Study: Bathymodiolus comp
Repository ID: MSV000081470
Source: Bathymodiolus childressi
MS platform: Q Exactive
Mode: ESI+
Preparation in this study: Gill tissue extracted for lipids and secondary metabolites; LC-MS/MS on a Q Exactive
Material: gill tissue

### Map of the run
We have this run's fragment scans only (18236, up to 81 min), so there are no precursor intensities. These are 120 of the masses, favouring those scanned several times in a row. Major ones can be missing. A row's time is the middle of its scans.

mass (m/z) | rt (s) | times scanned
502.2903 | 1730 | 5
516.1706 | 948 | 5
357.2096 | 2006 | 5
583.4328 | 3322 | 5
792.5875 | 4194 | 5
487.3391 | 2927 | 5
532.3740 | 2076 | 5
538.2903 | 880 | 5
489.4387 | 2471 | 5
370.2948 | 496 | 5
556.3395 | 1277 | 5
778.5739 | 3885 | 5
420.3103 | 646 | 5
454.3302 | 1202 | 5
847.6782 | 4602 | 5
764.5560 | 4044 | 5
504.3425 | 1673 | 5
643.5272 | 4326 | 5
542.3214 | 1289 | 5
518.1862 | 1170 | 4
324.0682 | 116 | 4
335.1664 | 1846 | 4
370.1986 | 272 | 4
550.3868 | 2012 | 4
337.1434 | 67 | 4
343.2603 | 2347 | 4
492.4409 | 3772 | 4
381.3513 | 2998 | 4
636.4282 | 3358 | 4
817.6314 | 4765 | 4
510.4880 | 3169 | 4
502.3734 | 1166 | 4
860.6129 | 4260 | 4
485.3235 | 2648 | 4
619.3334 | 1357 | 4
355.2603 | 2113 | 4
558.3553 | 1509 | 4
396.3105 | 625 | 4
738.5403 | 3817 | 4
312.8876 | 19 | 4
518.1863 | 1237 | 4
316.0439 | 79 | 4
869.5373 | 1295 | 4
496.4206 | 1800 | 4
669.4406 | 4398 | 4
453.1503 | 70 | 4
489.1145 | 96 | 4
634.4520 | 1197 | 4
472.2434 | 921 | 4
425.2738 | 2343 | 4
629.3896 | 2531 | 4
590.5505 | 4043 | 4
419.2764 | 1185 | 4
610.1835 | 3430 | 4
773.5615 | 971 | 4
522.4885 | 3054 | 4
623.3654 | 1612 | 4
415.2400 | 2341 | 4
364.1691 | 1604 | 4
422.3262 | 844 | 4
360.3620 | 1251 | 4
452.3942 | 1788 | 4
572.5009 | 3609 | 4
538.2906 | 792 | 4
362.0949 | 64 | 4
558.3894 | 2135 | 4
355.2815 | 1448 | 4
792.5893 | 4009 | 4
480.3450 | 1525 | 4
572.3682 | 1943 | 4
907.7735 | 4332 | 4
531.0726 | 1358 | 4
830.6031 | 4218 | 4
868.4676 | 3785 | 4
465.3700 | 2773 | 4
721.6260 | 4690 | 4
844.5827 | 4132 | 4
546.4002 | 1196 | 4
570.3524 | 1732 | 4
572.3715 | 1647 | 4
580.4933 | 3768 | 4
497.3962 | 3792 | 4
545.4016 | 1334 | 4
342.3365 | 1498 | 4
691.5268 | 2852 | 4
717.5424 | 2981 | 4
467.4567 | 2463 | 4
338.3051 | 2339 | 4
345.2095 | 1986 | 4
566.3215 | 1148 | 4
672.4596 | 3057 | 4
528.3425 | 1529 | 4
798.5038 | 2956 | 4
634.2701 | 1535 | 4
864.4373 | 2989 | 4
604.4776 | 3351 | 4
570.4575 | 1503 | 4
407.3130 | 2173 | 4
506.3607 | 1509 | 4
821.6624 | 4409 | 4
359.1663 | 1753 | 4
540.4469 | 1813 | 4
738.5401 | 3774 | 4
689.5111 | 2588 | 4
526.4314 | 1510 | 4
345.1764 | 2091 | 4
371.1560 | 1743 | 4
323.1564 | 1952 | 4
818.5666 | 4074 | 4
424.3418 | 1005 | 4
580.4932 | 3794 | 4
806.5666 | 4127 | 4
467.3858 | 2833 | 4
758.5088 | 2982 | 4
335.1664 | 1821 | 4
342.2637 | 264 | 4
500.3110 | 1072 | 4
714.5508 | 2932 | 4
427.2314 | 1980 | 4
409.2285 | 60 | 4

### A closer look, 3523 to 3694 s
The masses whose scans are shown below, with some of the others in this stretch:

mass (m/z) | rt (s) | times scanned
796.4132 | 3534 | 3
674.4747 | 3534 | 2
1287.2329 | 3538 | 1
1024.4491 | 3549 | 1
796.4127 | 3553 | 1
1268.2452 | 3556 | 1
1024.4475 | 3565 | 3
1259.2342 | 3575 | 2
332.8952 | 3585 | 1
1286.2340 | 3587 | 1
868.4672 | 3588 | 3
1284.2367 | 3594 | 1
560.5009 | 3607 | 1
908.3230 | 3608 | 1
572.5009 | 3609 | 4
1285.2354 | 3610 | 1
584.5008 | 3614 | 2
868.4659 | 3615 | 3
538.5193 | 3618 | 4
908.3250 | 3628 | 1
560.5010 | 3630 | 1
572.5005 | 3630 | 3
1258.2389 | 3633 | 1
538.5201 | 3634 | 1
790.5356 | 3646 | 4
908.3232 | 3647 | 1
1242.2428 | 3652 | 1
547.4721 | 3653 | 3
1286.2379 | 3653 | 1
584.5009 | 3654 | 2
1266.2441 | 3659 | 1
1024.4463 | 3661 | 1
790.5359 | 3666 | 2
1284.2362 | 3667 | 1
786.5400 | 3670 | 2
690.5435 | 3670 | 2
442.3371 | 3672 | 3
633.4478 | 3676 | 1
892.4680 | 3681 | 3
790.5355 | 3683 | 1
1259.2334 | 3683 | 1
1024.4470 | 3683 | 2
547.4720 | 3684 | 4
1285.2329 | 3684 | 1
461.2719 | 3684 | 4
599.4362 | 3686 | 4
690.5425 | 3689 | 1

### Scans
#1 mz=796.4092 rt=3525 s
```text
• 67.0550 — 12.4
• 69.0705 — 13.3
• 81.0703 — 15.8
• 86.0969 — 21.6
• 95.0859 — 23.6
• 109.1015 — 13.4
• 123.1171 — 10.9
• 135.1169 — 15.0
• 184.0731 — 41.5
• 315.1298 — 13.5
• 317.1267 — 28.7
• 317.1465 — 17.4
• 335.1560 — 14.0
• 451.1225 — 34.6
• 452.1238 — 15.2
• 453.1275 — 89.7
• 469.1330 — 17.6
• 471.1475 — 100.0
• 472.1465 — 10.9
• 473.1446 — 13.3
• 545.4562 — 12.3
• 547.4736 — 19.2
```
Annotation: Small ions: 135.1169 C10H15+, 123.1171 C9H15+, 109.1015 C8H13+, 95.0859 C7H11+, 86.0969 C5H12N+, 81.0703 C6H9+, 69.0705 C5H9+, 67.0550 C5H7+.

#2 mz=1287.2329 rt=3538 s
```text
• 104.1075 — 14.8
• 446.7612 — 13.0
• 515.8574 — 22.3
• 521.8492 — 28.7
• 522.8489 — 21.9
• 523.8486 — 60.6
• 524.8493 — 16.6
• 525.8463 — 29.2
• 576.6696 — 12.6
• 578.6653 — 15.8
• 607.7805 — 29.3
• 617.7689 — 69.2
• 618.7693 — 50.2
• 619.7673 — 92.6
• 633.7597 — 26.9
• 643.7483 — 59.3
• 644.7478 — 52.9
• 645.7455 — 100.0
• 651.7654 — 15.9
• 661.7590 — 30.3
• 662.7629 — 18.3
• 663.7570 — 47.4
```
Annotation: Small ions: 104.1075 C5H14NO+.

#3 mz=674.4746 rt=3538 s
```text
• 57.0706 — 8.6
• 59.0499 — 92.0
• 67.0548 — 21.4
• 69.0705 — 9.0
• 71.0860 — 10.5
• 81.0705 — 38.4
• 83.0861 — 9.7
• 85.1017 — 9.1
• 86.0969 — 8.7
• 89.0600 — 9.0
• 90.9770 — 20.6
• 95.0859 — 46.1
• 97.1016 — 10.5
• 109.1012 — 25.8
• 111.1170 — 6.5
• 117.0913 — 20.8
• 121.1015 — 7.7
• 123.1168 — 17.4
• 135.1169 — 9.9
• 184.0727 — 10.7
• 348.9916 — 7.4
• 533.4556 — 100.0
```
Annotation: Ion formula C36H69NO8P+; adduct and structure open. Class: Glycerophospholipids.
Peaks: m/z 57.0706 C4H9+; m/z 59.0499 C3H7O+; m/z 67.0548 C5H7+; m/z 69.0705 C5H9+; m/z 71.0860 C5H11+; m/z 81.0705 C6H9+; m/z 83.0861 C6H11+; m/z 85.1017 C6H13+; m/z 86.0969 C5H12N+; m/z 95.0859 C7H11+; m/z 97.1016 C7H13+; m/z 109.1012 C8H13+; m/z 111.1170 C8H15+; m/z 117.0913 C6H13O2+; m/z 121.1015 C9H13+; m/z 123.1168 C9H15+; m/z 135.1169 C10H15+

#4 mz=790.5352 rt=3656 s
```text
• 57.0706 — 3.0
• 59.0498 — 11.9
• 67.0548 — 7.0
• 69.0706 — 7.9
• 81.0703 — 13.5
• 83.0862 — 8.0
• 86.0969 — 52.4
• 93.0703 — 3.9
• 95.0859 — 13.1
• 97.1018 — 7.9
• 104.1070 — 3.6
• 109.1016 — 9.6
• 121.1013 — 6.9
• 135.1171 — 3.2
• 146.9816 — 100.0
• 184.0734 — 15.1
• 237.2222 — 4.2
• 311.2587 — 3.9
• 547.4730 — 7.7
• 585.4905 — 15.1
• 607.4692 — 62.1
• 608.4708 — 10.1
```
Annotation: Likely formula C43H78NO8P ([M+Na]+, ion C43H78NNaO8P+).
Peaks: m/z 59.0498 C3H7O+; m/z 67.0548 C5H7+; m/z 69.0706 C5H9+; m/z 81.0703 C6H9+; m/z 83.0862 C6H11+; m/z 86.0969 C5H12N+; m/z 95.0859 C7H11+; m/z 97.1018 C7H13+; m/z 109.1016 C8H13+; m/z 121.1013 C9H13+; m/z 146.9816 C2H5NaO4P+; m/z 237.2222 C16H29O+; m/z 585.4905 C38H65O4+

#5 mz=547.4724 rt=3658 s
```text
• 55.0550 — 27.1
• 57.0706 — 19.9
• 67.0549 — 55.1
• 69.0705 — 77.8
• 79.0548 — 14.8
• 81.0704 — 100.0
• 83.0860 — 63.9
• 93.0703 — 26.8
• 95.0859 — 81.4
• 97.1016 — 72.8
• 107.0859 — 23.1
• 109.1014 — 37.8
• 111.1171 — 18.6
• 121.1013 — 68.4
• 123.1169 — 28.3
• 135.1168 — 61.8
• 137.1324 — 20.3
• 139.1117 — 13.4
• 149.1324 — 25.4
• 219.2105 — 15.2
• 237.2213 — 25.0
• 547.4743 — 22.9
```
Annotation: Ion formula C35H63O4+; adduct and structure open. Class: Glycerolipids.
Peaks: m/z 55.0550 C4H7+; m/z 57.0706 C4H9+; m/z 67.0549 C5H7+; m/z 69.0705 C5H9+; m/z 79.0548 C6H7+; m/z 81.0704 C6H9+; m/z 83.0860 C6H11+; m/z 93.0703 C7H9+; m/z 95.0859 C7H11+; m/z 97.1016 C7H13+; m/z 107.0859 C8H11+; m/z 109.1014 C8H13+; m/z 111.1171 C8H15+; m/z 121.1013 C9H13+; m/z 123.1169 C9H15+; m/z 135.1168 C10H15+; m/z 137.1324 C10H17+; m/z 139.1117 C9H15O+; m/z 149.1324 C11H17+; m/z 219.2105 C16H27+; m/z 237.2213 C16H29O+; m/z 547.4743 C35H63O4+ precursor

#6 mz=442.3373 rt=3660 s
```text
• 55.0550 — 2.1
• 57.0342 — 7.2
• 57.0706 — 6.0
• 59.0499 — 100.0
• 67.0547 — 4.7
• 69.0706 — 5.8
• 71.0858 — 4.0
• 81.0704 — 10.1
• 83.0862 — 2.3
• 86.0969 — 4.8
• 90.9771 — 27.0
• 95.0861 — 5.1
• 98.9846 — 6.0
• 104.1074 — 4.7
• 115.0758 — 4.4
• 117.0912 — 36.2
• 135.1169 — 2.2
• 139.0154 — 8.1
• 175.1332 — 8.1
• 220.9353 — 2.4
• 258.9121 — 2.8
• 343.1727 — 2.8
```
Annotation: [M+NH4]+ of C21H44O8: PPG (7), CC(O)COC(C)COC(C)COC(C)COC(C)COC(C)COC(C)CO, or an isomer much like it.
Possible structures for C21H44O8 [M+NH4]+ (probability): PPG (7), CC(O)COC(C)COC(C)COC(C)COC(C)COC(C)COC(C)CO: 33%; CC(O)COCC(C)OCC(C)OCC(C)OCC(C)OCC(C)OCC(C)O: 6%; other: 61%
Peaks: m/z 57.0342 C3H5O+; m/z 57.0706 C4H9+; m/z 59.0499 C3H7O+; m/z 67.0547 C5H7+; m/z 69.0706 C5H9+; m/z 71.0858 C5H11+; m/z 81.0704 C6H9+; m/z 95.0861 C7H11+; m/z 115.0758 C6H11O2+; m/z 117.0912 C6H13O2+; m/z 175.1332 C9H19O3+

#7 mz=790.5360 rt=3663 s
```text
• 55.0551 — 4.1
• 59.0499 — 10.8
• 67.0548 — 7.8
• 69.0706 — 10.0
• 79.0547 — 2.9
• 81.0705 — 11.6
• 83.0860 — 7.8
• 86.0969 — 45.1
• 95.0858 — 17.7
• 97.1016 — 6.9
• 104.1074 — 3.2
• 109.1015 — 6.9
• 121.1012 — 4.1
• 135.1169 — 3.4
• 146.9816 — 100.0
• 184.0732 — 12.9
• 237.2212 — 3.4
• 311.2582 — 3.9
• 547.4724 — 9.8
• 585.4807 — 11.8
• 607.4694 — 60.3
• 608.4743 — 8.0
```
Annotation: Likely formula C43H78NO8P ([M+Na]+, ion C43H78NNaO8P+). Class: Glycerophospholipids.
Peaks: m/z 55.0551 C4H7+; m/z 59.0499 C3H7O+; m/z 67.0548 C5H7+; m/z 69.0706 C5H9+; m/z 81.0705 C6H9+; m/z 83.0860 C6H11+; m/z 86.0969 C5H12N+; m/z 95.0858 C7H11+; m/z 97.1016 C7H13+; m/z 109.1015 C8H13+; m/z 121.1012 C9H13+; m/z 146.9816 C2H5NaO4P+

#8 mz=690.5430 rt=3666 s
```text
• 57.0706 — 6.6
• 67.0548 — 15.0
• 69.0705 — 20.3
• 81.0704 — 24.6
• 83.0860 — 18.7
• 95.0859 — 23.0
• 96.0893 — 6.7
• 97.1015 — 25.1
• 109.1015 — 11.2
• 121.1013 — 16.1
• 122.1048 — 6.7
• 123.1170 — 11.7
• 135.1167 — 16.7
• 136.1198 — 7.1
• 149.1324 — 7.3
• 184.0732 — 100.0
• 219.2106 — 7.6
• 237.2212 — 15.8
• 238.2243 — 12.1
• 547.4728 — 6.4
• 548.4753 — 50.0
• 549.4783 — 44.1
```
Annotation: [M+H]+ of PC O-30:1, C38H76NO7P (rule-based lipid annotation). Only the total of carbons and double bonds is known.
Peaks: m/z 57.0706 C4H9+; m/z 67.0548 C5H7+; m/z 69.0705 C5H9+; m/z 81.0704 C6H9+; m/z 83.0860 C6H11+; m/z 95.0859 C7H11+; m/z 97.1015 C7H13+; m/z 109.1015 C8H13+; m/z 121.1013 C9H13+; m/z 123.1170 C9H15+; m/z 135.1167 C10H15+; m/z 149.1324 C11H17+; m/z 184.0732 C5H15NO4P+; m/z 219.2106 C16H27+; m/z 237.2212 C16H29O+; m/z 547.4728 C35H63O4+; m/z 549.4783 C34H63NO4+•

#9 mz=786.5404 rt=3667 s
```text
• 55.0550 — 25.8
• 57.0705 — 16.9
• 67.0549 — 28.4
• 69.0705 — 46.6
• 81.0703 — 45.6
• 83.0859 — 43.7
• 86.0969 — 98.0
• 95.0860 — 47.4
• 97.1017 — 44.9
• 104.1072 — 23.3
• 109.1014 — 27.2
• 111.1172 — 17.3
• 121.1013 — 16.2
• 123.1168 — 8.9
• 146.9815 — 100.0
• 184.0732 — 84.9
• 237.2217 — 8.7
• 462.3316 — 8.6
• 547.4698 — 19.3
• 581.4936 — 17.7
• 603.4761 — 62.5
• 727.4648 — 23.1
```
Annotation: Best ion formula, uncertain: C44H78NNaO7P+.
Peaks: m/z 55.0550 C4H7+; m/z 57.0705 C4H9+; m/z 67.0549 C5H7+; m/z 69.0705 C5H9+; m/z 81.0703 C6H9+; m/z 83.0859 C6H11+; m/z 86.0969 C5H12N+; m/z 95.0860 C7H11+; m/z 97.1017 C7H13+; m/z 104.1072 C5H14NO+; m/z 109.1014 C8H13+; m/z 111.1172 C8H15+; m/z 121.1013 C9H13+; m/z 123.1168 C9H15+; m/z 146.9815 C2H5NaO4P+; m/z 237.2217 C16H29O+; m/z 547.4698 C33H64NaO4+

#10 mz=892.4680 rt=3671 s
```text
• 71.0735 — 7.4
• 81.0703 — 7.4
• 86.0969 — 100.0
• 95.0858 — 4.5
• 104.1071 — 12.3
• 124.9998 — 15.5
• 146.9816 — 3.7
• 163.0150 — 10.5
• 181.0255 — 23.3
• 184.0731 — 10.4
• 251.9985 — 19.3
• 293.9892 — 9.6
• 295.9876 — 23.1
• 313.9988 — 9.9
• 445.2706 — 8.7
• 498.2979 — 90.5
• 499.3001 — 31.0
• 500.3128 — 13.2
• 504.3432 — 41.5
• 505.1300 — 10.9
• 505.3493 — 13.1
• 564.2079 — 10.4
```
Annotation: Small ions: 104.1071 C5H14NO+, 86.0969 C5H12N+, 81.0703 C6H9+.

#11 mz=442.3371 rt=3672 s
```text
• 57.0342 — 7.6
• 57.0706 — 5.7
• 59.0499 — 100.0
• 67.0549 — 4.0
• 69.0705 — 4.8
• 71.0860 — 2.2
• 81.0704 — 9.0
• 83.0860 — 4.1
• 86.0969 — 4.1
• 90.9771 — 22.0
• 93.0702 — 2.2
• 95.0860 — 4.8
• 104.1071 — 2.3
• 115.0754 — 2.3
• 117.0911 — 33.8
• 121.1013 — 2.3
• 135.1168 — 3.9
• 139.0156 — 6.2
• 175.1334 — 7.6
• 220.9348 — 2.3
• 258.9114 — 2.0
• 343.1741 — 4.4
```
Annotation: [M+NH4]+ of C21H44O8: PPG (7), CC(O)COC(C)COC(C)COC(C)COC(C)COC(C)COC(C)CO, or an isomer much like it. Class: Organooxygen compounds.
Possible structures for C21H44O8 [M+NH4]+ (probability): PPG (7), CC(O)COC(C)COC(C)COC(C)COC(C)COC(C)COC(C)CO: 33%; CC(O)COCC(C)OCC(C)OCC(C)OCC(C)OCC(C)OCC(C)O: 6%; other: 61%
Peaks: m/z 57.0342 C3H5O+; m/z 57.0706 C4H9+; m/z 59.0499 C3H7O+; m/z 67.0549 C5H7+; m/z 69.0705 C5H9+; m/z 81.0704 C6H9+; m/z 83.0860 C6H11+; m/z 95.0860 C7H11+; m/z 117.0911 C6H13O2+; m/z 175.1334 C9H19O3+

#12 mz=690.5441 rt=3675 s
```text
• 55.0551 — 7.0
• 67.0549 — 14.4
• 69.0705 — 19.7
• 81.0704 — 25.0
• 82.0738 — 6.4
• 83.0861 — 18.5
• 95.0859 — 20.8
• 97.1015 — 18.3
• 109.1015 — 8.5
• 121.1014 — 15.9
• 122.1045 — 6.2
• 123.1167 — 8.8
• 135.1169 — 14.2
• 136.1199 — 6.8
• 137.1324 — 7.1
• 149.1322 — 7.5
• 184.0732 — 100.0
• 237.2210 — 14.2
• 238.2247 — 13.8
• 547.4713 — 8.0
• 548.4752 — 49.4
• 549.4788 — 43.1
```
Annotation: ether phosphatidylcholine; PC O-30:1; C38H76NO7P; [M+H]+.
Peaks: m/z 55.0551 C4H7+; m/z 67.0549 C5H7+; m/z 69.0705 C5H9+; m/z 81.0704 C6H9+; m/z 83.0861 C6H11+; m/z 95.0859 C7H11+; m/z 97.1015 C7H13+; m/z 109.1015 C8H13+; m/z 121.1014 C9H13+; m/z 123.1167 C9H15+; m/z 135.1169 C10H15+; m/z 137.1324 C10H17+; m/z 149.1322 C11H17+; m/z 184.0732 C5H15NO4P+; m/z 237.2210 C16H29O+

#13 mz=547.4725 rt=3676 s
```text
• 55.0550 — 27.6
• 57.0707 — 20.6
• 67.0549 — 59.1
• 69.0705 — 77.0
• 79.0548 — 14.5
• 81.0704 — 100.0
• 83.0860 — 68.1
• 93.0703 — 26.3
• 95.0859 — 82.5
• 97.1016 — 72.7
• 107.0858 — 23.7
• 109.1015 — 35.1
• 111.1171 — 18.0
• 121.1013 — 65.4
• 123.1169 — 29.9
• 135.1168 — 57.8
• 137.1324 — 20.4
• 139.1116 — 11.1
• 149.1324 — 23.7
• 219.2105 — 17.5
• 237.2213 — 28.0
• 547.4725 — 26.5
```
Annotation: Ion formula C35H63O4+; adduct and structure open. Class: Glycerolipids.
Peaks: m/z 55.0550 C4H7+; m/z 57.0707 C4H9+; m/z 67.0549 C5H7+; m/z 69.0705 C5H9+; m/z 79.0548 C6H7+; m/z 81.0704 C6H9+; m/z 83.0860 C6H11+; m/z 93.0703 C7H9+; m/z 95.0859 C7H11+; m/z 97.1016 C7H13+; m/z 107.0858 C8H11+; m/z 109.1015 C8H13+; m/z 111.1171 C8H15+; m/z 121.1013 C9H13+; m/z 123.1169 C9H15+; m/z 135.1168 C10H15+; m/z 137.1324 C10H17+; m/z 139.1116 C9H15O+; m/z 149.1324 C11H17+; m/z 219.2105 C16H27+; m/z 237.2213 C16H29O+; m/z 547.4725 C35H63O4+ precursor

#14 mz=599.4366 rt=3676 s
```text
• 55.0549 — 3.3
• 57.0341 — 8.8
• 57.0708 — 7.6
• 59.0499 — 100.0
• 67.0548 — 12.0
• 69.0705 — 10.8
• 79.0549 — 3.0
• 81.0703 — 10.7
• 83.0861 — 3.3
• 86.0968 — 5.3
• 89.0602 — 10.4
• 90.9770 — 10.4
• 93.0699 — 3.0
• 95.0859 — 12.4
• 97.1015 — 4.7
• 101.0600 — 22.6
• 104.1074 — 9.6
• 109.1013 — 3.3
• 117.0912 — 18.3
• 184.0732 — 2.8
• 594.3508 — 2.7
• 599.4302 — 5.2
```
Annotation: [M+H]+ of C30H62O11: PPG (10), CC(O)COC(C)COC(C)COC(C)COC(C)COC(C)COC(C)COC(C)COC(C)COC(C)CO, or an isomer much like it. Class: Organooxygen compounds.
Possible structures for C30H62O11 [M+H]+ (probability): PPG (10), CC(O)COC(C)COC(C)COC(C)COC(C)COC(C)COC(C)COC(C)COC(C)COC(C)CO: 50%; CC(O)COC(C)COC(C)COC(C)COC(C)COCC(C)OCC(C)OCC(C)OCC(C)OCC(C)O: 11%; other: 39%
Peaks: m/z 57.0341 C3H5O+; m/z 57.0708 C4H9+; m/z 59.0499 C3H7O+; m/z 67.0548 C5H7+; m/z 69.0705 C5H9+; m/z 81.0703 C6H9+; m/z 89.0602 C4H9O2+; m/z 95.0859 C7H11+; m/z 97.1015 C7H13+; m/z 101.0600 C5H9O2+; m/z 117.0912 C6H13O2+

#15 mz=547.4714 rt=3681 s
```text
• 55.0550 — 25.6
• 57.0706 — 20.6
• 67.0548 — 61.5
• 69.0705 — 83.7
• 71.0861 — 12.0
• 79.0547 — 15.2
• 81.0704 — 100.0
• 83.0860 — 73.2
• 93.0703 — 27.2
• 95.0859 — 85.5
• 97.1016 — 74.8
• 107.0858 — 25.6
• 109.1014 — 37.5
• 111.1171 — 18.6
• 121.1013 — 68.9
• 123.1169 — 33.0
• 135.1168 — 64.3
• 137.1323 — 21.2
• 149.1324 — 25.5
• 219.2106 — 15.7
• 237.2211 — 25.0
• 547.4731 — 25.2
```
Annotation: Ion formula C35H63O4+; adduct and structure open. Class: Glycerolipids.
Peaks: m/z 55.0550 C4H7+; m/z 57.0706 C4H9+; m/z 67.0548 C5H7+; m/z 69.0705 C5H9+; m/z 71.0861 C5H11+; m/z 79.0547 C6H7+; m/z 81.0704 C6H9+; m/z 83.0860 C6H11+; m/z 93.0703 C7H9+; m/z 95.0859 C7H11+; m/z 97.1016 C7H13+; m/z 107.0858 C8H11+; m/z 109.1014 C8H13+; m/z 111.1171 C8H15+; m/z 121.1013 C9H13+; m/z 123.1169 C9H15+; m/z 135.1168 C10H15+; m/z 137.1323 C10H17+; m/z 149.1324 C11H17+; m/z 219.2106 C16H27+; m/z 237.2211 C16H29O+; m/z 547.4731 C35H63O4+ precursor

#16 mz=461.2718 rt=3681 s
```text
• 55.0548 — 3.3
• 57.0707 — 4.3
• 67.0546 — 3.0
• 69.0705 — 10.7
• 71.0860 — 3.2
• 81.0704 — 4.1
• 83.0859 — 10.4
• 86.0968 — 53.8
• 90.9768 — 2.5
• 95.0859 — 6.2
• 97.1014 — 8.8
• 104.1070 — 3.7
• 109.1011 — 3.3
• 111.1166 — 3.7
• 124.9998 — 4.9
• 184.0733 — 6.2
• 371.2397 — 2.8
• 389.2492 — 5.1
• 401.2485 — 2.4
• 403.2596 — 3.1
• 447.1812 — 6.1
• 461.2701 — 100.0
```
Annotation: Small ions: 109.1011 C8H13+, 104.1070 C5H14NO+, 97.1014 C7H13+, 95.0859 C7H11+, 86.0968 C5H12N+, 83.0859 C6H11+, 81.0704 C6H9+, 71.0860 C5H11+, 69.0705 C5H9+, 67.0546 C5H7+, 55.0548 C4H7+.

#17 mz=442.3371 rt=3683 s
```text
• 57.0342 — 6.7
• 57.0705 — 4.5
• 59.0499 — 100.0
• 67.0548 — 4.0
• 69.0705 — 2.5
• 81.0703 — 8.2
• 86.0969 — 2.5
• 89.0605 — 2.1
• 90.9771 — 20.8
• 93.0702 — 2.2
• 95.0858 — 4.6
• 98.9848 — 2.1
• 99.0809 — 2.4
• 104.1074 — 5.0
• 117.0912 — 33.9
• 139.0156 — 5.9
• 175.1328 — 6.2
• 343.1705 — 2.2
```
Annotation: [M+NH4]+ of C21H44O8: PPG (7), CC(O)COC(C)COC(C)COC(C)COC(C)COC(C)COC(C)CO, or an isomer much like it. Class: Organooxygen compounds.
Possible structures for C21H44O8 [M+NH4]+ (probability): PPG (7), CC(O)COC(C)COC(C)COC(C)COC(C)COC(C)COC(C)CO: 33%; CC(O)COCC(C)OCC(C)OCC(C)OCC(C)OCC(C)OCC(C)O: 6%; other: 61%
Peaks: m/z 57.0342 C3H5O+; m/z 57.0705 C4H9+; m/z 59.0499 C3H7O+; m/z 67.0548 C5H7+; m/z 81.0703 C6H9+; m/z 95.0858 C7H11+; m/z 117.0912 C6H13O2+; m/z 175.1328 C9H19O3+

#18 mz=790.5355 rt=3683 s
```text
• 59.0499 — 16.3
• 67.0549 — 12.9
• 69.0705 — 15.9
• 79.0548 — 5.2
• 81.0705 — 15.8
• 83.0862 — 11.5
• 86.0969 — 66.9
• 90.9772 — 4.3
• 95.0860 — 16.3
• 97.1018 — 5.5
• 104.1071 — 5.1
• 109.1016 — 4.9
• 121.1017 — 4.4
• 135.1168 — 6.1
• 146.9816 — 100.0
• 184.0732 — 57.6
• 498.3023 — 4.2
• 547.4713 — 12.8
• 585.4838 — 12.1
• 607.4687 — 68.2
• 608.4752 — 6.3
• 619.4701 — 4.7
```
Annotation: Likely formula C43H78NO8P ([M+Na]+, ion C43H78NNaO8P+). Class: Glycerophospholipids.
Peaks: m/z 59.0499 C3H7O+; m/z 67.0549 C5H7+; m/z 69.0705 C5H9+; m/z 79.0548 C6H7+; m/z 81.0705 C6H9+; m/z 83.0862 C6H11+; m/z 86.0969 C5H12N+; m/z 95.0860 C7H11+; m/z 97.1018 C7H13+; m/z 104.1071 C5H14NO+; m/z 109.1016 C8H13+; m/z 121.1017 C9H13+; m/z 135.1168 C10H15+; m/z 146.9816 C2H5NaO4P+; m/z 547.4713 C33H64NaO4+

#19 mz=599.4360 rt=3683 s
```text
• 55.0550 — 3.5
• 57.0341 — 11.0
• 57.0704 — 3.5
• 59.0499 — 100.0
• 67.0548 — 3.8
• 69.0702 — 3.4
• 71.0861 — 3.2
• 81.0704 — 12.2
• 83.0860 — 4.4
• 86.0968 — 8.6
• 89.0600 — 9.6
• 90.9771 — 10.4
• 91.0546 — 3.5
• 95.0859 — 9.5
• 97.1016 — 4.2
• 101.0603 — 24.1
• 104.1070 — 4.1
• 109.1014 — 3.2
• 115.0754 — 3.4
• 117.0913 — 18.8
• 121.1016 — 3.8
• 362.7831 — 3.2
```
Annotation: [M+H]+ of C30H62O11: PPG (10), CC(O)COC(C)COC(C)COC(C)COC(C)COC(C)COC(C)COC(C)COC(C)COC(C)CO, or an isomer much like it. Class: Organooxygen compounds.
Possible structures for C30H62O11 [M+H]+ (probability): PPG (10), CC(O)COC(C)COC(C)COC(C)COC(C)COC(C)COC(C)COC(C)COC(C)COC(C)CO: 50%; CC(O)COC(C)COC(C)COC(C)COC(C)COCC(C)OCC(C)OCC(C)OCC(C)OCC(C)O: 11%; other: 39%
Peaks: m/z 57.0341 C3H5O+; m/z 59.0499 C3H7O+; m/z 81.0704 C6H9+; m/z 83.0860 C6H11+; m/z 89.0600 C4H9O2+; m/z 95.0859 C7H11+; m/z 97.1016 C7H13+; m/z 101.0603 C5H9O2+; m/z 117.0913 C6H13O2+

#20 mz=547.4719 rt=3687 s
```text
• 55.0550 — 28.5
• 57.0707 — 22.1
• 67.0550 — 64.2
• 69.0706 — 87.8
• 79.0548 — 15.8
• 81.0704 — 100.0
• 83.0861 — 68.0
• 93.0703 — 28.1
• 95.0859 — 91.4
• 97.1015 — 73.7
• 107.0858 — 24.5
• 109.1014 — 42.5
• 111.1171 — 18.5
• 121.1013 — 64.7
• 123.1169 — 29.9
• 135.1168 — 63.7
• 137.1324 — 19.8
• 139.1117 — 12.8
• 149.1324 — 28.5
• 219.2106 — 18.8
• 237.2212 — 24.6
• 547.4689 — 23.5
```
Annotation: Ion formula C35H63O4+; adduct and structure open.
Peaks: m/z 55.0550 C4H7+; m/z 57.0707 C4H9+; m/z 67.0550 C5H7+; m/z 69.0706 C5H9+; m/z 79.0548 C6H7+; m/z 81.0704 C6H9+; m/z 83.0861 C6H11+; m/z 93.0703 C7H9+; m/z 95.0859 C7H11+; m/z 97.1015 C7H13+; m/z 107.0858 C8H11+; m/z 109.1014 C8H13+; m/z 111.1171 C8H15+; m/z 121.1013 C9H13+; m/z 123.1169 C9H15+; m/z 135.1168 C10H15+; m/z 137.1324 C10H17+; m/z 139.1117 C9H15O+; m/z 149.1324 C11H17+; m/z 219.2106 C16H27+; m/z 237.2212 C16H29O+; m/z 547.4689 C35H63O4+ precursor

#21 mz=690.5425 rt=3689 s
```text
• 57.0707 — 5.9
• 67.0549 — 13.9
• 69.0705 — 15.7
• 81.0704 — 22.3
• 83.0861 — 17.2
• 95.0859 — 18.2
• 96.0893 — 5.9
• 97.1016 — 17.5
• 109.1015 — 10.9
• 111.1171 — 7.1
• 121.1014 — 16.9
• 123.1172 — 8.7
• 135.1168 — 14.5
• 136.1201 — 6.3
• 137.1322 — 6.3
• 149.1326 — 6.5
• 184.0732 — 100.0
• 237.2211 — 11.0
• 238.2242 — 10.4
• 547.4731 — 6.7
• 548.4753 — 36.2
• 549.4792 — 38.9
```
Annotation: ether phosphatidylcholine; PC O-30:1; C38H76NO7P; [M+H]+.
Peaks: m/z 57.0707 C4H9+; m/z 67.0549 C5H7+; m/z 69.0705 C5H9+; m/z 81.0704 C6H9+; m/z 83.0861 C6H11+; m/z 95.0859 C7H11+; m/z 97.1016 C7H13+; m/z 109.1015 C8H13+; m/z 111.1171 C8H15+; m/z 121.1014 C9H13+; m/z 123.1172 C9H15+; m/z 135.1168 C10H15+; m/z 137.1322 C10H17+; m/z 149.1326 C11H17+; m/z 184.0732 C5H15NO4P+; m/z 237.2211 C16H29O+; m/z 547.4731 C35H63O4+

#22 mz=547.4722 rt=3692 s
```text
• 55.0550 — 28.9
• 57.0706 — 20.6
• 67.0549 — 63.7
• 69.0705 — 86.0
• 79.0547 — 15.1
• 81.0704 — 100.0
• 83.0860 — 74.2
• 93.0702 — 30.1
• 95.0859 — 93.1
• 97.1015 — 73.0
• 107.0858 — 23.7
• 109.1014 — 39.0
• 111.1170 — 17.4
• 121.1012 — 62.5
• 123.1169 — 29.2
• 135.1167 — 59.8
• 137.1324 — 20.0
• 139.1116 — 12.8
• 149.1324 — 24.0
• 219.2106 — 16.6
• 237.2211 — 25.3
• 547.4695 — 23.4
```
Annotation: Ion formula C35H63O4+; adduct and structure open. Class: Glycerolipids.
Peaks: m/z 55.0550 C4H7+; m/z 57.0706 C4H9+; m/z 67.0549 C5H7+; m/z 69.0705 C5H9+; m/z 79.0547 C6H7+; m/z 81.0704 C6H9+; m/z 83.0860 C6H11+; m/z 93.0702 C7H9+; m/z 95.0859 C7H11+; m/z 97.1015 C7H13+; m/z 107.0858 C8H11+; m/z 109.1014 C8H13+; m/z 111.1170 C8H15+; m/z 121.1012 C9H13+; m/z 123.1169 C9H15+; m/z 135.1167 C10H15+; m/z 137.1324 C10H17+; m/z 139.1116 C9H15O+; m/z 149.1324 C11H17+; m/z 219.2106 C16H27+; m/z 237.2211 C16H29O+; m/z 547.4695 C35H63O4+ precursor

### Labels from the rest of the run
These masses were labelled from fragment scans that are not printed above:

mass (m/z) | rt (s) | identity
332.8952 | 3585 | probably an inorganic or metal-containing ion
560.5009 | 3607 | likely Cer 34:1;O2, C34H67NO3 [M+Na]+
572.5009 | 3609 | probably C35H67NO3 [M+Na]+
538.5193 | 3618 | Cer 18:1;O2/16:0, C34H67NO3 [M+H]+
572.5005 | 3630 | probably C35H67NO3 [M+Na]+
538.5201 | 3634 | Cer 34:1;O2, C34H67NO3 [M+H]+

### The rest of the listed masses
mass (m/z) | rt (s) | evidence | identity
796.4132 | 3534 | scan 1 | unassigned
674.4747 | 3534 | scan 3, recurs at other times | C36H69NO8P+ (perhaps background, or a peak's tail)
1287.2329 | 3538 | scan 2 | unassigned
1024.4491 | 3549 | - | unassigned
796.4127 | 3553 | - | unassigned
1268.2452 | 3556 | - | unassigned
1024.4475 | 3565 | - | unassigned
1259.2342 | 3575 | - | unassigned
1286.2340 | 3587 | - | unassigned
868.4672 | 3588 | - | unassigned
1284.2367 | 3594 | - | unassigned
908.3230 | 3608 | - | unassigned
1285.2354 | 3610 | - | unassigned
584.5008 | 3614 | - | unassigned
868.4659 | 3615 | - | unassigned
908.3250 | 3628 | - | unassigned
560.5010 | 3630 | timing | probably [M+Na]+ of the molecule that gives 538.5201 (Cer 34:1;O2)
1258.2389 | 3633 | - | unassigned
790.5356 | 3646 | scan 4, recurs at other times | probably C43H78NO8P [M+Na]+ (perhaps background, or a peak's tail)
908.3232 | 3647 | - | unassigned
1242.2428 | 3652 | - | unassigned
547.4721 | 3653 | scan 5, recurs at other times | C35H63O4+ (perhaps background, or a peak's tail)
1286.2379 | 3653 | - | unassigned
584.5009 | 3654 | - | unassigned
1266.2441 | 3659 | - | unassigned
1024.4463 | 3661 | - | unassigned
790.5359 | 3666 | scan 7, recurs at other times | probably C43H78NO8P [M+Na]+ (perhaps background, or a peak's tail)
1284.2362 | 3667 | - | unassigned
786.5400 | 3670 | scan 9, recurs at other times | tentatively C44H78NNaO7P+ (perhaps background, or a peak's tail)
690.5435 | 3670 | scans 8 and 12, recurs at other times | PC O-30:1, C38H76NO7P [M+H]+ (perhaps background, or a peak's tail)
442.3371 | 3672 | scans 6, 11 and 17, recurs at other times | PPG (7) or an isomer, C21H44O8 [M+NH4]+, usually a lab contaminant (perhaps background, or a peak's tail)
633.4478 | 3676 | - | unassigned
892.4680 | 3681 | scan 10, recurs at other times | unassigned (perhaps background, or a peak's tail)
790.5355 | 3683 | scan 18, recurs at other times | probably C43H78NO8P [M+Na]+ (perhaps background, or a peak's tail)
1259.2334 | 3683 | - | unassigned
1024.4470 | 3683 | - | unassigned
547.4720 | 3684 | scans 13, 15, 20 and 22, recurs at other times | C35H63O4+ (perhaps background, or a peak's tail)
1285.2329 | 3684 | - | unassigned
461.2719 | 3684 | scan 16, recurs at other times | unassigned (perhaps background, or a peak's tail)
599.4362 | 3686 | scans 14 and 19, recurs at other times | PPG (10) or an isomer, C30H62O11 [M+H]+, usually a lab contaminant (perhaps background, or a peak's tail)
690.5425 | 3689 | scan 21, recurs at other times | PC O-30:1, C38H76NO7P [M+H]+ (perhaps background, or a peak's tail)

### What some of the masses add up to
- At 3634 s, 2 masses probably come from one molecule, Cer 34:1;O2 (C34H67NO3): 538.5201 [M+H]+ and 560.5010 [M+Na]+.